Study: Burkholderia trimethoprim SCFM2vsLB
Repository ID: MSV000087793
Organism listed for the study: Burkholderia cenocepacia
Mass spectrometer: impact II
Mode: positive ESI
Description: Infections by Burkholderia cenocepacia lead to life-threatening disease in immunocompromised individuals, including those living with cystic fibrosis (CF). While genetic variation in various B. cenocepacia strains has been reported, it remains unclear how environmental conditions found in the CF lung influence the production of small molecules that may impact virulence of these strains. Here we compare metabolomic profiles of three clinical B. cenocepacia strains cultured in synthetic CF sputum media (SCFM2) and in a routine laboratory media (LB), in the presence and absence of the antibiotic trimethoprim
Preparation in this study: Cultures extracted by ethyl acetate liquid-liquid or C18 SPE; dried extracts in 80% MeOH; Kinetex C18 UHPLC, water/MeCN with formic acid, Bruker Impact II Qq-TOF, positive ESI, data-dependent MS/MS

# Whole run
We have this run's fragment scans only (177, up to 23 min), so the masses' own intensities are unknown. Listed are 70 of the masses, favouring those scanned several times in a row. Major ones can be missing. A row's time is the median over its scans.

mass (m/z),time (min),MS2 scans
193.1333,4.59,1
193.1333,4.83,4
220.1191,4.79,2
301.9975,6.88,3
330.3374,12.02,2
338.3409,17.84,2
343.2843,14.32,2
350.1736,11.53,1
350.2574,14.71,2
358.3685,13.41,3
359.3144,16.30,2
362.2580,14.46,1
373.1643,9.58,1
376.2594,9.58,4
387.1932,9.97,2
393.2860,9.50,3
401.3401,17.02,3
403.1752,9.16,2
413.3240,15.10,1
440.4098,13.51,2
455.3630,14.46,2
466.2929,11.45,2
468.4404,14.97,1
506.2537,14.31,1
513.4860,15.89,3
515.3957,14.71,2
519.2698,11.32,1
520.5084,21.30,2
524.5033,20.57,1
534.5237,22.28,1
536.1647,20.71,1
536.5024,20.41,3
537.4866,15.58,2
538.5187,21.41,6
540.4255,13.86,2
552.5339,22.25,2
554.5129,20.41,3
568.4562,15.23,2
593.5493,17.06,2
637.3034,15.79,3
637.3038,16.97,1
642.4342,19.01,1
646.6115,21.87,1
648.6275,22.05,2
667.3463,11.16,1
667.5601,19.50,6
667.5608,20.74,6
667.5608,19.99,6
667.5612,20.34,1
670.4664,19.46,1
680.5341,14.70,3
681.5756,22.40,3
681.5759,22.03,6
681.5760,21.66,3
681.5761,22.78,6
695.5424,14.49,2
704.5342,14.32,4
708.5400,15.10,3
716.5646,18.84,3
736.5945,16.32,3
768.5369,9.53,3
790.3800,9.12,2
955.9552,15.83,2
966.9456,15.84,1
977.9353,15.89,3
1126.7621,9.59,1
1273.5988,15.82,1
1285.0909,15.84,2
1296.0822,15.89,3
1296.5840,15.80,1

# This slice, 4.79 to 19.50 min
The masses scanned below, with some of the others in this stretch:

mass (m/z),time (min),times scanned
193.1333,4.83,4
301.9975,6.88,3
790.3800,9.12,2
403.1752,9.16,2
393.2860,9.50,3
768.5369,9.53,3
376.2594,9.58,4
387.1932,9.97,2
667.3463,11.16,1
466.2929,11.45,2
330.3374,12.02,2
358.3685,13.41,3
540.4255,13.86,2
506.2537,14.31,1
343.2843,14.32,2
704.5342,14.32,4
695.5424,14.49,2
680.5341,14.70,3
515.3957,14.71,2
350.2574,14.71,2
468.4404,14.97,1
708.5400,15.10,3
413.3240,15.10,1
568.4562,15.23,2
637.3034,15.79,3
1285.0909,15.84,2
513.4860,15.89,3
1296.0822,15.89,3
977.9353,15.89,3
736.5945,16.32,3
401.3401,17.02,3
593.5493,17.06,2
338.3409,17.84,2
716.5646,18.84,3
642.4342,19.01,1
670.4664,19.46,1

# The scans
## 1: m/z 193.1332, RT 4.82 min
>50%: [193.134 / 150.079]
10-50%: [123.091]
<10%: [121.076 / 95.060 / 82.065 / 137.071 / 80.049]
Ion C11H17N2O+, likely [M+H]+ of C11H16N2O; structure open. (p = 0.74).
Peaks:
  193.134: precursor
  123.091: C7H11N2+ loss of C4H6O
  121.076: C7H9N2+ loss of C4H8O
  95.060: C5H7N2+ loss of C6H10O
Chance of each structure for C11H16N2O [M+H]+:
  Le-pyrrolopyrazine B, CC(C)Cc1ncc2n(c1=O)CCC2 0.22
  Le-pyrrolopyrazine C, CCC(C)c1ncc2n(c1=O)CCC2 0.08
  none of these 0.70

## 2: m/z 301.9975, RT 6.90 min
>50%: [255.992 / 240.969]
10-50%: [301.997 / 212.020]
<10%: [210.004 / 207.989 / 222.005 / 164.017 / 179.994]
Reads as metal adduct ion. (p = 0.57)

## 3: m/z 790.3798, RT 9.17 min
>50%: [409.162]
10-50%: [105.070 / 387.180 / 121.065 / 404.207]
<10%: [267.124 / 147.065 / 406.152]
Ion C44H56NO12+, likely [2M+NH4]+ of C22H26O6; structure open. This ion alone may not settle the call. (p = 0.75).
Peaks:
  406.152: C20H24NO8+
  404.207: C22H30NO6+
  387.180: C22H27O6+
  267.124: C14H19O5+
  147.065: C6H11O4+
  121.065: C8H9O+
  105.070: C8H9+

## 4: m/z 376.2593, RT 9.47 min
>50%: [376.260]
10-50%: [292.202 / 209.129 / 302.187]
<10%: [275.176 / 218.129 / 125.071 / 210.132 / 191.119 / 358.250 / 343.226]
Tentatively CC(C)(C)C(=O)Nc1cc(NC(=O)C(C)(C)C)cc(NC(=O)C(C)(C)C)c1 (C21H33N3O3, [M+H]+). (p = 0.69).
Peaks:
  376.260: precursor
  358.250: C21H32N3O2+ loss of H2O
  302.187: C17H24N3O2+ loss of C4H10O
  292.202: C16H26N3O2+ loss of C5H8O
  275.176: C16H23N2O2+
  218.129: C12H16N3O+
  209.129: C11H17N2O2+
  191.119: C11H15N2O+
  125.071: C6H9N2O+
Chance of each structure for C21H33N3O3 [M+H]+:
  CC(C)(C)C(=O)Nc1cc(NC(=O)C(C)(C)C)cc(NC(=O)C(C)(C)C)c1 0.69
  none of these 0.31

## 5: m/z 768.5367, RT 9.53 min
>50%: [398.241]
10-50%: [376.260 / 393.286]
Appears at about the same time as scan 4, and together they fit one molecule, C21H33N3O3, as [M+H]+ there and [2M+NH4]+ here. So this ion is probably C42H70N7O6+.

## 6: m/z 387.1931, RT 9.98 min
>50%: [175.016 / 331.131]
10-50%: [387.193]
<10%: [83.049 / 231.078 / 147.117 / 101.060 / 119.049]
Tentative composition C21H27N2O5+. This scan alone may not settle the call. (p = 0.74).
Peaks:
  387.193: precursor
  331.131: C17H19N2O5+ loss of C4H8
  231.078: C12H11N2O3+
  147.117: C11H15+
  83.049: C5H7O+

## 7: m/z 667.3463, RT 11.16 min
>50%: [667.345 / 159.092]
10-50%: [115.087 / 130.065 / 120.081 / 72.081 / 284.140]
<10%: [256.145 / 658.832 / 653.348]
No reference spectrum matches. No confident formula. Fragments with one fitting formula: 115.087 C5H11N2O+, 72.081 C4H10N+.

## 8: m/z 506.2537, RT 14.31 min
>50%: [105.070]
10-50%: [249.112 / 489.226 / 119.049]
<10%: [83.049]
Ion C30H36NO6+, likely [M+NH4]+ of C30H32O6; structure open. (p = 0.88).
Peaks:
  489.226: C30H33O6+ loss of NH3
  249.112: C14H17O4+
  119.049: C8H7O+
  105.070: C8H9+
  83.049: C5H7O+
Chance of each structure for C30H32O6 [M+NH4]+:
  Cc1ccc(C2OCC(C3OC(c4ccc(C)cc4)OC4COC(c5ccc(C)cc5)OC43)O2)cc1 0.11
  none of these 0.89

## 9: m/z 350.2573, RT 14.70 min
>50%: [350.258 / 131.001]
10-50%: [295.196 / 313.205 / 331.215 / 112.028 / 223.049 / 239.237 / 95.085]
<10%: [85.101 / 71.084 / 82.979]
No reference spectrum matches. No confident formula. Fragments with one fitting formula: 85.101 C6H13+, 71.084 C5H11+.

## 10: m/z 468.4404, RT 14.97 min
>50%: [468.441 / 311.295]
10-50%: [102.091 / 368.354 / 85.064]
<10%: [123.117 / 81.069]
Likely CCCCCCCCCCCCCCCCCC(=O)OCCN1C(C)(C)CC(O)CC1(C)C or a close isomer (C29H57NO3, [M+H]+). (p = 0.71).
Peaks:
  468.441: precursor
  368.354: C23H46NO2+
  311.295: C20H39O2+
  123.117: C9H15+
  102.091: C5H12NO+
  85.064: C5H9O+
  81.069: C6H9+

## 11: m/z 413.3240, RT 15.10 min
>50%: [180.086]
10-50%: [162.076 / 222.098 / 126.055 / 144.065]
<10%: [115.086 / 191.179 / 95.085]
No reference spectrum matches. Formula candidates: C20H41N6O3+ 0.51. If right, neutral C20H40N6O3, [M+H]+. Assuming C20H41N6O3+: assigned product ions: 222.098 C9H12N5O2+, 191.179 C14H23+, 180.086 C7H10N5O+, 162.076 C7H8N5+, 144.065 C6H10NO3+, 126.055 C6H8NO2+, 115.086 C5H11N2O+, 95.085 C7H11+.

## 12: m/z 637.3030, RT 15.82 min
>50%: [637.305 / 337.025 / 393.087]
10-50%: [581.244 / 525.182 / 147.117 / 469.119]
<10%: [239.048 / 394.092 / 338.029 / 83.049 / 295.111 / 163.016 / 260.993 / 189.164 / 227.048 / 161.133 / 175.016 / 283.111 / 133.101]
Tentative composition C33H51O8P2+. This scan alone may not settle the call. (p = 0.75).
Peaks:
  637.305: precursor
  581.244: C29H43O8P2+ loss of C4H8
  525.182: C25H35O8P2+
  469.119: C21H27O8P2+
  393.087: C15H23O8P2+
  147.117: C11H15+
  83.049: C5H7O+

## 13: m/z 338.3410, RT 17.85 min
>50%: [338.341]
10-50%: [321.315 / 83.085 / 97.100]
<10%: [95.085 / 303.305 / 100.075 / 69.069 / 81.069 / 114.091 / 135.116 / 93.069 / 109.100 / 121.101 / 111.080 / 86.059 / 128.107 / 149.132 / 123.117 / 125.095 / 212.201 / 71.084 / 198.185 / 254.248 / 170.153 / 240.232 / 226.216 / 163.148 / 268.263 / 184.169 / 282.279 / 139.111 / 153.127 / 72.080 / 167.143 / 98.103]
Ion C22H44NO+, likely [M+H]+ of C22H43NO; structure open. (p = 0.94).
Peaks:
  338.341: precursor
  321.315: C22H41O+ loss of NH3
  303.305: C22H39+ loss of H2O + NH3
  282.279: C18H36NO+ loss of C4H8
  268.263: C17H34NO+ loss of C5H10
  254.248: C16H32NO+ loss of C6H12
  240.232: C15H30NO+ loss of C7H14
  226.216: C14H28NO+
  212.201: C13H26NO+
  198.185: C12H24NO+
  184.169: C11H22NO+
  170.153: C10H20NO+
  167.143: C11H19O+
  163.148: C12H19+
  153.127: C10H17O+
  149.132: C11H17+
  139.111: C9H15O+
  135.116: C10H15+
  128.107: C7H14NO+
  125.095: C8H13O+
  123.117: C9H15+
  121.101: C9H13+
  114.091: C6H12NO+
  111.080: C7H11O+
  109.100: C8H13+
  100.075: C5H10NO+
  97.100: C7H13+
  95.085: C7H11+
  93.069: C7H9+
  86.059: C4H8NO+
  83.085: C6H11+
  81.069: C6H9+
  72.080: C4H10N+
  71.084: C5H11+
  69.069: C5H9+

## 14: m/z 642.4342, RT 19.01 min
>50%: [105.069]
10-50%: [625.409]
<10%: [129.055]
Tentative composition C38H60NO7+. (p = 0.63).
Peaks:
  625.409: C38H57O7+ loss of NH3
  129.055: C6H9O3+
  105.069: C8H9+
Chance of each structure for C38H56O7 [M+NH4]+:
  CCCCCCCCCCCCCCCC(=O)OCC(O)C1OC(c2ccc(C)cc2)OC2COC(c3ccc(C)cc3)OC21 (in silico) 0.16
  none of these 0.84

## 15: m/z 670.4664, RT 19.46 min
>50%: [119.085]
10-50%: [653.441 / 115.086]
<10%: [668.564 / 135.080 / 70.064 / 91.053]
Tentative composition C40H64NO7+. (p = 0.77).
Peaks:
  653.441: C40H61O7+ loss of NH3
  119.085: C9H11+

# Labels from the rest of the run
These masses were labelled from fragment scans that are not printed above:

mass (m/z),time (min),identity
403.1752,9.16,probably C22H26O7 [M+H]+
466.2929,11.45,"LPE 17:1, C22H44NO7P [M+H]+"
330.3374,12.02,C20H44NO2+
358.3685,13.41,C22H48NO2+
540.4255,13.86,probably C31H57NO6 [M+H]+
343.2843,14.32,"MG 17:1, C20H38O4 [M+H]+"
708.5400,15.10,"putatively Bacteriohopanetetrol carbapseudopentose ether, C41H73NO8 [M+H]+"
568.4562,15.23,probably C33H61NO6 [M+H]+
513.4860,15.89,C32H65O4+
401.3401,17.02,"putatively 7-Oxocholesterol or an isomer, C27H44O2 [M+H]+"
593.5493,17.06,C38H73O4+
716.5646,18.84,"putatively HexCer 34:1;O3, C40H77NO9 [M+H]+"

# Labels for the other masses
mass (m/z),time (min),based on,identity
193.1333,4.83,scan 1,probably C11H16N2O [M+H]+
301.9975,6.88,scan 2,probably a metal adduct ion
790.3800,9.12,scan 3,probably C22H26O6 [2M+NH4]+
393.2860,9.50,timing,"probably [M+NH4]+ of the molecule that gives 376.2594 (C21H33N3O3), usually a lab contaminant"
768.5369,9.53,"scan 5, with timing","probably [2M+NH4]+ of the molecule that gives 376.2594 (C21H33N3O3), usually a lab contaminant"
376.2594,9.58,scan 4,"tentatively CC(C)(C)C(=O)Nc1cc(NC(=O)C(C)(C)C)cc(NC(=O)C(C)(C)C)c1, C21H33N3O3 [M+H]+, usually a lab contaminant"
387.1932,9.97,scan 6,tentatively C21H27N2O5+
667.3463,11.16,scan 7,not assigned
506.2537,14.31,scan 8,probably C30H32O6 [M+NH4]+
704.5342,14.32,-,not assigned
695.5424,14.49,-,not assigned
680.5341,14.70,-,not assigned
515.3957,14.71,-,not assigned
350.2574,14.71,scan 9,not assigned
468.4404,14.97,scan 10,"likely CCCCCCCCCCCCCCCCCC(=O)OCCN1C(C)(C)CC(O)CC1(C)C or an isomer, C29H57NO3 [M+H]+, usually a lab contaminant"
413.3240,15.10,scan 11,not assigned
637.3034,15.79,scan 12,tentatively C33H51O8P2+
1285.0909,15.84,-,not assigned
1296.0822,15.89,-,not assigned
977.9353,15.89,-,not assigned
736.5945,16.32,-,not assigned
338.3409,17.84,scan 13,probably C22H43NO [M+H]+
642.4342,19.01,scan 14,tentatively C38H60NO7+
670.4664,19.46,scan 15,tentatively C40H64NO7+

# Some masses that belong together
- At 9.58 min, 3 masses probably come from one molecule, tentatively CC(C)(C)C(=O)Nc1cc(NC(=O)C(C)(C)C)cc(NC(=O)C(C)(C)C)c1 (C21H33N3O3), usually a lab contaminant: 376.2594 [M+H]+, 393.2860 [M+NH4]+ and 768.5369 [2M+NH4]+.